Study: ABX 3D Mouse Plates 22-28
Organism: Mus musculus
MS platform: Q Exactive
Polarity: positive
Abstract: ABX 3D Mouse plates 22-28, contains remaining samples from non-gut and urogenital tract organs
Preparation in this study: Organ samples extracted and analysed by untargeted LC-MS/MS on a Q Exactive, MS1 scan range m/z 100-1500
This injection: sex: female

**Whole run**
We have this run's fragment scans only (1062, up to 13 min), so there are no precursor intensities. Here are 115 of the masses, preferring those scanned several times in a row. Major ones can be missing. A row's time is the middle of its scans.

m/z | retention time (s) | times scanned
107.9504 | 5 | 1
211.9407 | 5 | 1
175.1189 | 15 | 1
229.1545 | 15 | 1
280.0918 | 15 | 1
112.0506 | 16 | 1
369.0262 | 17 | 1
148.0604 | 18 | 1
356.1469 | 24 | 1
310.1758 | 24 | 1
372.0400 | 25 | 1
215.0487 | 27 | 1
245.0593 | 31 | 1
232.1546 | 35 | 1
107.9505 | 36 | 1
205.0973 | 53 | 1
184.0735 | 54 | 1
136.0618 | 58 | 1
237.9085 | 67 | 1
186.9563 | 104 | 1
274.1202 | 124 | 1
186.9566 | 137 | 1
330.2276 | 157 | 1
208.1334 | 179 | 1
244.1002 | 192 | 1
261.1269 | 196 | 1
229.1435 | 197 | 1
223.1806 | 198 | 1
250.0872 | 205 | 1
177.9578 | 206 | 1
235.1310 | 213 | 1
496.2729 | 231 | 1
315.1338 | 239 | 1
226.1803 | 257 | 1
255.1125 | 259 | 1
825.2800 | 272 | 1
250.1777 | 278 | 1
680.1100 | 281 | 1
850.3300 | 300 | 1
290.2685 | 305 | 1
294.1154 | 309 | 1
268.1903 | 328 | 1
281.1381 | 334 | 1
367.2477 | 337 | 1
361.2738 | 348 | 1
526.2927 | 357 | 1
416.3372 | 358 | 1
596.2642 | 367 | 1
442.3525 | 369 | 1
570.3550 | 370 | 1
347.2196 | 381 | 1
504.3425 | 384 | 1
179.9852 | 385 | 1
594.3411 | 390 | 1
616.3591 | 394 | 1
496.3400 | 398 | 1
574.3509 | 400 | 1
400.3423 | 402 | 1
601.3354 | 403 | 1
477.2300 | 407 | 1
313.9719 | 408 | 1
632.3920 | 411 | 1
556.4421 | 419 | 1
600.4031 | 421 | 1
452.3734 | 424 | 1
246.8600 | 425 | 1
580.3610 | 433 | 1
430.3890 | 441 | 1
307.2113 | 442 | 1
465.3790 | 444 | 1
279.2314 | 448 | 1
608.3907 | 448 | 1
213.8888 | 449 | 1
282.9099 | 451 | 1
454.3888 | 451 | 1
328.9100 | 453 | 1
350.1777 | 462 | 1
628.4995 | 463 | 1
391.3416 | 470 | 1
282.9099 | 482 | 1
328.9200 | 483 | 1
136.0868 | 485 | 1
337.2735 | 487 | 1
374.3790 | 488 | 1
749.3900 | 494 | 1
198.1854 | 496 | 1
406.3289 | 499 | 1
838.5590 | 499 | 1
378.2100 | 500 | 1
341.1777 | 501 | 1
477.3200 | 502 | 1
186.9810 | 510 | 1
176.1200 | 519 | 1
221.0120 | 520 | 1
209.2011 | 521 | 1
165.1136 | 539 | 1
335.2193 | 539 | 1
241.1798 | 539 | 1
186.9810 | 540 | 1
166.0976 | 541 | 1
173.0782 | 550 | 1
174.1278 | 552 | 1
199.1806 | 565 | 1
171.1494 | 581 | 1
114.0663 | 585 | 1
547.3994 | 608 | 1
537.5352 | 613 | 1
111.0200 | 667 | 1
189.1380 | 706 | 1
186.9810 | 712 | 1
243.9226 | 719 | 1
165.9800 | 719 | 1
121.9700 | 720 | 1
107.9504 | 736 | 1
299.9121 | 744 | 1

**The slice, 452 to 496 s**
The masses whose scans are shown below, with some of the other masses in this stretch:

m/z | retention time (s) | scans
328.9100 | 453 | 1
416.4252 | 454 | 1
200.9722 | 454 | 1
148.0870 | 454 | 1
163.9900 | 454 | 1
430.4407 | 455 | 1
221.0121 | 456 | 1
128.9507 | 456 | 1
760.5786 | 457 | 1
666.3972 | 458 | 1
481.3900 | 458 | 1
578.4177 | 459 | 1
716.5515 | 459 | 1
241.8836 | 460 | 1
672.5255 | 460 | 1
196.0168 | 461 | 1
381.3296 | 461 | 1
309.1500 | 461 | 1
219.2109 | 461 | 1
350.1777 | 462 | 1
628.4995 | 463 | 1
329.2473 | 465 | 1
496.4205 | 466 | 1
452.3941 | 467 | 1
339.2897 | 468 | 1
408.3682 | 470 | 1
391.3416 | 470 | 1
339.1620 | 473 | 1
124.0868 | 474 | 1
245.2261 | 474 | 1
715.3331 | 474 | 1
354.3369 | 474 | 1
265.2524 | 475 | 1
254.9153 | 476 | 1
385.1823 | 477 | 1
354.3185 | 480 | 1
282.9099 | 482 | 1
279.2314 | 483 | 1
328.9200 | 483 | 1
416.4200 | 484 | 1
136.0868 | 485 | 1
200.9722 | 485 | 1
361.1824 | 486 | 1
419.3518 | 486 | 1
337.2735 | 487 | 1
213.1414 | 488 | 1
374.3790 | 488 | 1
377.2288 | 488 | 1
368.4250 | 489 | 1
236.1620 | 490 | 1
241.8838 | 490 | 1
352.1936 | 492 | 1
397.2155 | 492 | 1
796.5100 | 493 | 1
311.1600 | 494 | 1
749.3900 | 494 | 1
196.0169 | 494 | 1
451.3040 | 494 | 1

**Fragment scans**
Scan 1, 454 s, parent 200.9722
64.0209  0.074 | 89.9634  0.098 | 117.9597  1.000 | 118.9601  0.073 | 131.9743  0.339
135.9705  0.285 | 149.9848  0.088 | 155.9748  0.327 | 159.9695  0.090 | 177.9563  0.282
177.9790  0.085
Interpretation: Likely inorganic or metal-containing ion.

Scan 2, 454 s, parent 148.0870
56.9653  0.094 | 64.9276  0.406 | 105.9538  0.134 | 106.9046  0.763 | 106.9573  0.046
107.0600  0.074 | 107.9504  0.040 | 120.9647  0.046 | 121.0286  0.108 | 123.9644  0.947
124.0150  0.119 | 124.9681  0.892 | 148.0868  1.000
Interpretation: Likely inorganic or metal-containing ion.

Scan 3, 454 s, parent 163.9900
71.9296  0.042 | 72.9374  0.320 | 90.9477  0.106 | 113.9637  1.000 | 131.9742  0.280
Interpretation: Likely inorganic or metal-containing ion.

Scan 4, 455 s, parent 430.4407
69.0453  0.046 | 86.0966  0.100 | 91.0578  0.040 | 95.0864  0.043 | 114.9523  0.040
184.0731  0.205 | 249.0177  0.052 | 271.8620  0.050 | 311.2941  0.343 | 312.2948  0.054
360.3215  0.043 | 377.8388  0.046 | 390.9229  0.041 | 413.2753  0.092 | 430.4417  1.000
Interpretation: Fragments with one fitting formula: 86.0966 C5H12N+, 69.0453 C3H5N2+.

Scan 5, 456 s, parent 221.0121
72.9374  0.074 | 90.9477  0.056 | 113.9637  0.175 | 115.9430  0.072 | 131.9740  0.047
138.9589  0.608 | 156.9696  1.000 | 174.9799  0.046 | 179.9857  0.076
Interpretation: Likely inorganic or metal-containing ion.

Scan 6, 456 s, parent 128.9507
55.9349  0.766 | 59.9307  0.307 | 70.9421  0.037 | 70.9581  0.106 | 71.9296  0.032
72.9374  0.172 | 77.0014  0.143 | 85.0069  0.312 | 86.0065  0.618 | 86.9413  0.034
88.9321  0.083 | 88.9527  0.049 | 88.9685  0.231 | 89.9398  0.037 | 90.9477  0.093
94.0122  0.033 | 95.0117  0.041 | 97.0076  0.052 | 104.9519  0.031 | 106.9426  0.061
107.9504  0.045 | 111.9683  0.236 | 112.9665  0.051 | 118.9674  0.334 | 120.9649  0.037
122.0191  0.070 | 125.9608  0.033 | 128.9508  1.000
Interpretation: Likely inorganic or metal-containing ion.

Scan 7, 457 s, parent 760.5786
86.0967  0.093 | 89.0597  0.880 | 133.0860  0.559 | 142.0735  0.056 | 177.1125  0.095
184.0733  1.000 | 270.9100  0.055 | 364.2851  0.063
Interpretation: Fragments with one fitting formula: 133.0860 C6H13O3+, 89.0597 C4H9O2+, 86.0967 C5H12N+. Often a marker: 133.0860 (polyethylene glycol unit), 89.0597 (polyethylene glycol unit); isomers are possible.

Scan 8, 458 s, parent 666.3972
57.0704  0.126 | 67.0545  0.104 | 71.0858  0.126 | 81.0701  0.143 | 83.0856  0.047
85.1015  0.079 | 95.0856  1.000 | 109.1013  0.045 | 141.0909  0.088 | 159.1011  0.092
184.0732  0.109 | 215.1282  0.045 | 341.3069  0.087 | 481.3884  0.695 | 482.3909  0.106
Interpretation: Tentatively the lipid PS 26:1;O (C32H60NO11P, [M+H]+).
Fragment ions: 481.3884: C29H53O5+ (loss of C3H8NO6P) | 215.1282: C11H19O4+ | 184.0732: C5H15NO4P+ | 159.1011: C8H15O3+ | 141.0909: C8H13O2+ | 109.1013: C8H13+ | 95.0856: C7H11+ | 85.1015: C6H13+ | 83.0856: C6H11+ | 81.0701: C6H9+ | 71.0858: C5H11+ | 67.0545: C5H7+ | 57.0704: C4H9+

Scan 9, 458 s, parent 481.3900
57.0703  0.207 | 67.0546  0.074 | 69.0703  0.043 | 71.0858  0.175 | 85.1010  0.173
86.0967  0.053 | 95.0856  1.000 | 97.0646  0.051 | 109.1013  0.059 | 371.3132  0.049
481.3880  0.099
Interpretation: Ranked ion formulas (unconfirmed): C30H49N4O+ 0.62; C29H53O5+ 0.24. The first would be C30H48N4O as [M+H]+. If C30H49N4O+: fragment formulas: 109.1013 C8H13+, 97.0646 C6H9O+, 95.0856 C7H11+, 86.0967 C5H12N+, 85.1010 C6H13+, 71.0858 C5H11+, 69.0703 C5H9+, 67.0546 C5H7+, 57.0703 C4H9+.

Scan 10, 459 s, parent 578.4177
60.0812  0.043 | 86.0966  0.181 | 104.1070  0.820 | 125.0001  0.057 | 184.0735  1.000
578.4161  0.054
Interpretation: Lipid: LPC 22:1 (C30H60NO7P, [M+H]+).
Fragment ions: 578.4161: C30H61NO7P+ (precursor) | 184.0735: C5H15NO4P+ | 125.0001: C2H6O4P+ | 104.1070: C5H14NO+ | 86.0966: C5H12N+ | 60.0812: C3H10N+

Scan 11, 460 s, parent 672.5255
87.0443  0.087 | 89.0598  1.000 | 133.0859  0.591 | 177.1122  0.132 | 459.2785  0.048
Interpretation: C34H74NO11+; most likely C34H70O11 as [M+NH4]+. No structure assigned. Likely class: Organooxygen compounds.
Fragment ions: 459.2785: C20H43O11+ | 177.1122: C8H17O4+ | 133.0859: C6H13O3+ | 89.0598: C4H9O2+ | 87.0443: C4H7O2+
Ranked candidates for C34H70O11 [M+NH4]+: CCCCCCCCCCCCCCOCCOCCOCCOCCOCCOCCOCCOCCOCCOCCO (28%) | CCCCCCCCCCCCC(C)OCCOCCOCCOCCOCCOCCOCCOCCOCCOCCO (in silico) (5%) | something else (67%)

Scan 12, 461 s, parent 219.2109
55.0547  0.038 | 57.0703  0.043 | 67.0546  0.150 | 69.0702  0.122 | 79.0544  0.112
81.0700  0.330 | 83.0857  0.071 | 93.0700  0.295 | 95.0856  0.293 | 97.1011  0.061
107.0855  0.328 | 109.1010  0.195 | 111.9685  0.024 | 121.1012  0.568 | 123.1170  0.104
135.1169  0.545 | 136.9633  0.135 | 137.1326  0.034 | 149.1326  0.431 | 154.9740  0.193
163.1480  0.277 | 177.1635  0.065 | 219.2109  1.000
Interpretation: Ion formula C16H27+; adduct and structure open.
Fragment ions: 219.2109: C16H27+ (precursor) | 177.1635: C13H21+ (loss of C3H6) | 163.1480: C12H19+ (loss of C4H8) | 149.1326: C11H17+ (loss of C5H10) | 137.1326: C10H17+ (loss of C6H10) | 135.1169: C10H15+ (loss of C6H12) | 123.1170: C9H15+ (loss of C7H12) | 121.1012: C9H13+ (loss of C7H14) | 109.1010: C8H13+ (loss of C8H14) | 107.0855: C8H11+ (loss of C8H16) | 97.1011: C7H13+ (loss of C9H14) | 95.0856: C7H11+ (loss of C9H16) | 93.0700: C7H9+ (loss of C9H18) | 83.0857: C6H11+ (loss of C10H16) | 81.0700: C6H9+ (loss of C10H18) | 79.0544: C6H7+ (loss of C10H20) | 69.0702: C5H9+ (loss of C11H18) | 67.0546: C5H7+ (loss of C11H20) | 57.0703: C4H9+ (loss of C12H18) | 55.0547: C4H7+ (loss of C12H20)

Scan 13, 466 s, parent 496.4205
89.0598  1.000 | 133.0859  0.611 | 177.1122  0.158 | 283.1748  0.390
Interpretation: C26H58NO7+; most likely C26H54O7 as [M+NH4]+. No structure assigned. Likely class: Organooxygen compounds.
Fragment ions: 283.1748: C12H27O7+

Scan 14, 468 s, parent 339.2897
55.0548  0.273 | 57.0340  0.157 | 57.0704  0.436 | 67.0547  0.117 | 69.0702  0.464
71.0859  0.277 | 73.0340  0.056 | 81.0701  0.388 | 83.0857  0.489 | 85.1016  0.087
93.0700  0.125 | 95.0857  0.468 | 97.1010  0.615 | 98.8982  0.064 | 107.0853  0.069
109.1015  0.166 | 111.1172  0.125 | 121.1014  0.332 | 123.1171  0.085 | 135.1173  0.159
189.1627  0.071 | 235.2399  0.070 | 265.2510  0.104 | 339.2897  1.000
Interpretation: C21H39O3+; most likely C21H40O4 as [M+H-H2O]+. No structure assigned. Likely class: Glycerolipids.
Fragment ions: 339.2897: C21H39O3+ (precursor) | 135.1173: C10H15+ | 123.1171: C9H15+ | 121.1014: C9H13+ | 111.1172: C8H15+ | 109.1015: C8H13+ | 107.0853: C8H11+ | 97.1010: C7H13+ | 95.0857: C7H11+ | 93.0700: C7H9+ | 85.1016: C6H13+ | 83.0857: C6H11+ | 81.0701: C6H9+ | 71.0859: C5H11+ | 69.0702: C5H9+ | 67.0547: C5H7+ | 57.0704: C4H9+ | 57.0340: C3H5O+ | 55.0548: C4H7+

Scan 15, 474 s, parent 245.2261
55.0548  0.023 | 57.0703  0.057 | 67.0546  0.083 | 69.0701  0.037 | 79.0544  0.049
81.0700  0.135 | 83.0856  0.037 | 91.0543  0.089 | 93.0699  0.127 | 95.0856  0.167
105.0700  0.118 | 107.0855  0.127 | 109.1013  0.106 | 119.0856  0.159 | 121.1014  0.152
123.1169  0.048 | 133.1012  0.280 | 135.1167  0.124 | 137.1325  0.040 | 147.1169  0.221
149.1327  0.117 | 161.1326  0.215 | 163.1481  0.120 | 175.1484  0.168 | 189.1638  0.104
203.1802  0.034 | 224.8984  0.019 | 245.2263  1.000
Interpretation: Ion formula C18H29+; adduct and structure open. May be an in-source fragment.
Fragment ions: 245.2263: C18H29+ (precursor) | 203.1802: C15H23+ (loss of C3H6) | 189.1638: C14H21+ (loss of C4H8) | 175.1484: C13H19+ (loss of C5H10) | 163.1481: C12H19+ (loss of C6H10) | 161.1326: C12H17+ (loss of C6H12) | 149.1327: C11H17+ (loss of C7H12) | 147.1169: C11H15+ (loss of C7H14) | 137.1325: C10H17+ (loss of C8H12) | 135.1167: C10H15+ (loss of C8H14) | 133.1012: C10H13+ (loss of C8H16) | 123.1169: C9H15+ (loss of C9H14) | 121.1014: C9H13+ (loss of C9H16) | 119.0856: C9H11+ (loss of C9H18) | 109.1013: C8H13+ (loss of C10H16) | 107.0855: C8H11+ (loss of C10H18) | 105.0700: C8H9+ (loss of C10H20) | 95.0856: C7H11+ (loss of C11H18) | 93.0699: C7H9+ (loss of C11H20) | 91.0543: C7H7+ (loss of C11H22) | 83.0856: C6H11+ (loss of C12H18) | 81.0700: C6H9+ (loss of C12H20) | 79.0544: C6H7+ (loss of C12H22) | 69.0701: C5H9+ (loss of C13H20) | 67.0546: C5H7+ (loss of C13H22) | 57.0703: C4H9+ (loss of C14H20) | 55.0548: C4H7+ (loss of C14H22)

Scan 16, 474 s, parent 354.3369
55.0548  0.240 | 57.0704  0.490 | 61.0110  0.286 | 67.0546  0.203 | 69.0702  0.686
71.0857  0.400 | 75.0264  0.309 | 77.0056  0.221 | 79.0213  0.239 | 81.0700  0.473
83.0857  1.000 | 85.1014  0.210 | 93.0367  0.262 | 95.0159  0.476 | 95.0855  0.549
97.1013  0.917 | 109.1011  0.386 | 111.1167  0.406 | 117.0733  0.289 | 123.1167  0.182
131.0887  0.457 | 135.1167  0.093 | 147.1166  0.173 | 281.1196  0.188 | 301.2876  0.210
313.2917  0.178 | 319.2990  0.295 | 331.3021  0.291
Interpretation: Ion formula C22H44NO2+; adduct and structure open.
Fragment ions: 319.2990: C22H39O+ (loss of H2O + NH3) | 147.1166: C11H15+ | 135.1167: C10H15+ | 123.1167: C9H15+ | 111.1167: C8H15+ | 109.1011: C8H13+ | 97.1013: C7H13+ | 95.0855: C7H11+ | 85.1014: C6H13+ | 83.0857: C6H11+ | 81.0700: C6H9+ | 71.0857: C5H11+ | 69.0702: C5H9+ | 67.0546: C5H7+ | 57.0704: C4H9+ | 55.0548: C4H7+

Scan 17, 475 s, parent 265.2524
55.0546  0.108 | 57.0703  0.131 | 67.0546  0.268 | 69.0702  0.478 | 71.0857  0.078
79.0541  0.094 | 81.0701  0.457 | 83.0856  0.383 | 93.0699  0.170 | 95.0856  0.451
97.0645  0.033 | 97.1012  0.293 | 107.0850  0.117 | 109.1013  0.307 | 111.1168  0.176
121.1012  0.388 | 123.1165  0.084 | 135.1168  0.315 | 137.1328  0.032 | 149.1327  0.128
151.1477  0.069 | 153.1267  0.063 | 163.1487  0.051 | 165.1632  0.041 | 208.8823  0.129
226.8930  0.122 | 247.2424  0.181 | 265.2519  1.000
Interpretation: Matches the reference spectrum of FA 18:1: C18H34O2, ion [M+H-H2O]+. (fatty acid).
Fragment ions: 265.2519: C18H33O+ (precursor) | 247.2424: C18H31+ (loss of H2O) | 165.1632: C12H21+ (loss of C6H12O) | 163.1487: C12H19+ (loss of C6H14O) | 153.1267: C10H17O+ (loss of C8H16) | 151.1477: C11H19+ (loss of C7H14O) | 149.1327: C11H17+ (loss of C7H16O) | 137.1328: C10H17+ (loss of C8H16O) | 135.1168: C10H15+ (loss of C8H18O) | 123.1165: C9H15+ (loss of C9H18O) | 121.1012: C9H13+ (loss of C9H20O) | 111.1168: C8H15+ (loss of C10H18O) | 109.1013: C8H13+ (loss of C10H20O) | 107.0850: C8H11+ (loss of C10H22O) | 97.1012: C7H13+ (loss of C11H20O) | 97.0645: C6H9O+ (loss of C12H24) | 95.0856: C7H11+ (loss of C11H22O) | 93.0699: C7H9+ (loss of C11H24O) | 83.0856: C6H11+ (loss of C12H22O) | 81.0701: C6H9+ (loss of C12H24O) | 79.0541: C6H7+ (loss of C12H26O) | 71.0857: C5H11+ (loss of C13H22O) | 69.0702: C5H9+ (loss of C13H24O) | 67.0546: C5H7+ (loss of C13H26O) | 57.0703: C4H9+ | 55.0546: C4H7+

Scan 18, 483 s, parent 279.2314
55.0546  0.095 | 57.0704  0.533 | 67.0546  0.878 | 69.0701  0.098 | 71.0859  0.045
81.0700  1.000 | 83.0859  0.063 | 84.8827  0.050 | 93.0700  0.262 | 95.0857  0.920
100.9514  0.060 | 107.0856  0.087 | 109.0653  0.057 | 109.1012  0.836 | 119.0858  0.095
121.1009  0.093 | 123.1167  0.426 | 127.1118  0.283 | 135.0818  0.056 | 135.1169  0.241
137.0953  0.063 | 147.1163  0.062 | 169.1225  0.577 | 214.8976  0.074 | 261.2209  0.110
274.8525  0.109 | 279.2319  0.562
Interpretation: Ion formula C18H31O2+; adduct and structure open. Likely class: Fatty Acyls.
Fragment ions: 279.2319: C18H31O2+ (precursor) | 261.2209: C18H29O+ (loss of H2O) | 169.1225: C10H17O2+ (loss of C8H14) | 147.1163: C11H15+ (loss of C7H16O2) | 137.0953: C9H13O+ (loss of C9H18O) | 135.1169: C10H15+ (loss of C8H16O2) | 127.1118: C8H15O+ (loss of C10H16O) | 123.1167: C9H15+ (loss of C9H16O2) | 121.1009: C9H13+ (loss of C9H18O2) | 119.0858: C9H11+ (loss of C9H20O2) | 109.1012: C8H13+ (loss of C10H18O2) | 109.0653: C7H9O+ (loss of C11H22O) | 107.0856: C8H11+ (loss of C10H20O2) | 95.0857: C7H11+ (loss of C11H20O2) | 93.0700: C7H9+ (loss of C11H22O2) | 83.0859: C6H11+ (loss of C12H20O2) | 81.0700: C6H9+ (loss of C12H22O2) | 71.0859: C5H11+ | 69.0701: C5H9+ | 67.0546: C5H7+ | 57.0704: C4H9+ | 55.0546: C4H7+

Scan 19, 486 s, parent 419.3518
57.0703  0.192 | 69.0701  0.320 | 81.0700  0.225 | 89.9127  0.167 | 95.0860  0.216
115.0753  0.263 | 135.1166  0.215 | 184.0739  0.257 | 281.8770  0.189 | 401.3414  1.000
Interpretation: Ion formula C27H47O3+; adduct and structure open. Likely class: Steroids and steroid derivatives.
Fragment ions: 401.3414: C27H45O2+ (loss of H2O) | 135.1166: C10H15+ | 115.0753: C6H11O2+ | 95.0860: C7H11+ | 81.0700: C6H9+ | 69.0701: C5H9+ | 57.0703: C4H9+

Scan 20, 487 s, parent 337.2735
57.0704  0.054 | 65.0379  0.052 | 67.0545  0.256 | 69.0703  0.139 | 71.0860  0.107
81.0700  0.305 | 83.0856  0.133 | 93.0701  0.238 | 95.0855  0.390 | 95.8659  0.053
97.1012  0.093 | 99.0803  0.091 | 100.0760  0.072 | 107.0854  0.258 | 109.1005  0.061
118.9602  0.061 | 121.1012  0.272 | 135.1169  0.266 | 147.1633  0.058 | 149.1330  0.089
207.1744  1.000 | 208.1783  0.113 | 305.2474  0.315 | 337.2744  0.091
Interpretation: Ion formula C21H37O3+; adduct and structure open. May be an in-source fragment.
Fragment ions: 337.2744: C21H37O3+ (precursor) | 305.2474: C20H33O2+ (loss of CH4O) | 207.1744: C14H23O+ (loss of C7H14O2) | 149.1330: C11H17+ (loss of C10H20O3) | 135.1169: C10H15+ | 121.1012: C9H13+ | 109.1005: C8H13+ | 107.0854: C8H11+ | 99.0803: C6H11O+ | 97.1012: C7H13+ | 95.0855: C7H11+ | 93.0701: C7H9+ | 83.0856: C6H11+ | 81.0700: C6H9+ | 71.0860: C5H11+ | 69.0703: C5H9+ | 67.0545: C5H7+ | 65.0379: C5H5+ | 57.0704: C4H9+

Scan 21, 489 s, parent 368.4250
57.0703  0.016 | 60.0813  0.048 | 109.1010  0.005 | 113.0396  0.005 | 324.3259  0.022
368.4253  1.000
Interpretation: Ion formula C25H54N+; adduct and structure open. Likely class: Organonitrogen compounds.
Fragment ions: 368.4253: C25H54N+ (precursor) | 60.0813: C3H10N+ | 57.0703: C4H9+
Ranked candidates for C25H54N [M]+: docosyl(trimethyl)azanium, CCCCCCCCCCCCCCCCCCCCCC[N+](C)(C)C (23%) | methyltrioctylammonium, CCCCCCCC[N+](C)(CCCCCCCC)CCCCCCCC (4%) | something else (73%)

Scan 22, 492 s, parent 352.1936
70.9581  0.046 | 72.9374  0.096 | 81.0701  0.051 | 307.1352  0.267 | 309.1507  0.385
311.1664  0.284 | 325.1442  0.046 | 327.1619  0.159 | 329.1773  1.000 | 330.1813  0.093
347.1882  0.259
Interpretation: Precursor loses C2H7N to 307.1352. Fragments with one fitting formula: 81.0701 C6H9+.

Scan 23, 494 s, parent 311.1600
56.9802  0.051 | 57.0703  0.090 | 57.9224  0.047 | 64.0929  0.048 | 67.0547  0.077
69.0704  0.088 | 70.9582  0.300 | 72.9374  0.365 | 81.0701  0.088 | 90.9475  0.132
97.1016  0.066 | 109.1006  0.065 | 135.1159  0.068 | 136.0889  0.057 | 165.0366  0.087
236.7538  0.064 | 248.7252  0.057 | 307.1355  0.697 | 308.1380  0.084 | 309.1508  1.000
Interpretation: Fragments with one fitting formula: 109.1006 C8H13+, 97.1016 C7H13+, 81.0701 C6H9+, 69.0704 C5H9+, 67.0547 C5H7+, 57.0703 C4H9+.

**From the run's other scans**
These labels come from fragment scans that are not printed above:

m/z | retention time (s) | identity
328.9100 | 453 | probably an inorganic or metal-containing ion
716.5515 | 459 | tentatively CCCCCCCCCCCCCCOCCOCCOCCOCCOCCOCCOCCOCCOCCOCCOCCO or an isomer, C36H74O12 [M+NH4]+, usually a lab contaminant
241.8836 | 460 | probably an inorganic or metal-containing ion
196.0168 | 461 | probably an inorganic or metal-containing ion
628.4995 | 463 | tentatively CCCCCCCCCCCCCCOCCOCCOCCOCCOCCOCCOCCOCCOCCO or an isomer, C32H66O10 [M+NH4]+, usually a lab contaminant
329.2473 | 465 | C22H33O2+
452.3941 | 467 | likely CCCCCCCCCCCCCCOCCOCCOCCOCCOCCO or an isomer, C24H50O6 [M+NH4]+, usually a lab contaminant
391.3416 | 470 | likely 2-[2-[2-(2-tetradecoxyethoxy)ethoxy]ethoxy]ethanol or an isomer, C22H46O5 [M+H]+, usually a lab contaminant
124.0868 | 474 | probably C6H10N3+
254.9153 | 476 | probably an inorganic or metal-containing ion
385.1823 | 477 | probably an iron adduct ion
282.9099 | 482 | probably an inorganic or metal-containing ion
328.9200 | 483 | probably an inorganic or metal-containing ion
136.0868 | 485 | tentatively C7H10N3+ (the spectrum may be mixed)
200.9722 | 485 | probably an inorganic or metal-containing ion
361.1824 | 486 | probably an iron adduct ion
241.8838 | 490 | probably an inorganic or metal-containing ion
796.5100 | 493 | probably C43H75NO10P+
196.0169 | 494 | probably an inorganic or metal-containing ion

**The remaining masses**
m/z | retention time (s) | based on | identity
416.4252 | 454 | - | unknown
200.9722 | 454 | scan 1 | probably an inorganic or metal-containing ion
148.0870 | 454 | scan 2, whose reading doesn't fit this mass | unknown
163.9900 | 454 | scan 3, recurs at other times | probably an inorganic or metal-containing ion (perhaps background, or a peak's tail)
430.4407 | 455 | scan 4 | unknown
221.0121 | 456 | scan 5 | probably an inorganic or metal-containing ion
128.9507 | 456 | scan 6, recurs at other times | probably an inorganic or metal-containing ion (perhaps background, or a peak's tail)
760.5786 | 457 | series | likely an ethoxylated polymer, in a series with steps of C2H4O
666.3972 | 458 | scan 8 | tentatively PS 26:1;O, C32H60NO11P [M+H]+
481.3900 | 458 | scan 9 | unknown
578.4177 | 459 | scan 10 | LPC 22:1, C30H60NO7P [M+H]+
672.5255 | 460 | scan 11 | probably C34H70O11 [M+NH4]+, in a PEG-type series, so probably a contaminant
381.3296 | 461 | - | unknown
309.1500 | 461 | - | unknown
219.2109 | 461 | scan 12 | C16H27+
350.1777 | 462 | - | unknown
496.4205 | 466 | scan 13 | probably C26H54O7 [M+NH4]+, in a PEG-type series, so probably a contaminant
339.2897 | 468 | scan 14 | probably C21H40O4 [M+H-H2O]+
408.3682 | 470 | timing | probably [M+NH4]+ of the molecule that gives 391.3416 (C22H46O5), usually a lab contaminant
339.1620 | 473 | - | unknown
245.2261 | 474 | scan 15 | C18H29+
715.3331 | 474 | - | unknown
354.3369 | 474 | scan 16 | C22H44NO2+
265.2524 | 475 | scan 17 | putatively FA 18:1, C18H34O2 [M+H-H2O]+
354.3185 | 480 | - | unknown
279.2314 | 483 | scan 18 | C18H31O2+
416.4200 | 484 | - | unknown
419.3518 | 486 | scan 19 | C27H47O3+
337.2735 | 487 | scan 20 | C21H37O3+
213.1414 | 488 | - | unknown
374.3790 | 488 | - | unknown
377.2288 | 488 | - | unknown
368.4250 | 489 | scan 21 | C25H54N+
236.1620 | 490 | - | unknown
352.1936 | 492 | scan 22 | unknown
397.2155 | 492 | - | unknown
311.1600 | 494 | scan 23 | unknown
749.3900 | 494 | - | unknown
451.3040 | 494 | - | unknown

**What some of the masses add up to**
- At 470 s, 2 masses probably come from one molecule, likely 2-[2-[2-(2-tetradecoxyethoxy)ethoxy]ethoxy]ethanol or an isomer (C22H46O5), usually a lab contaminant: 391.3416 [M+H]+ and 408.3682 [M+NH4]+.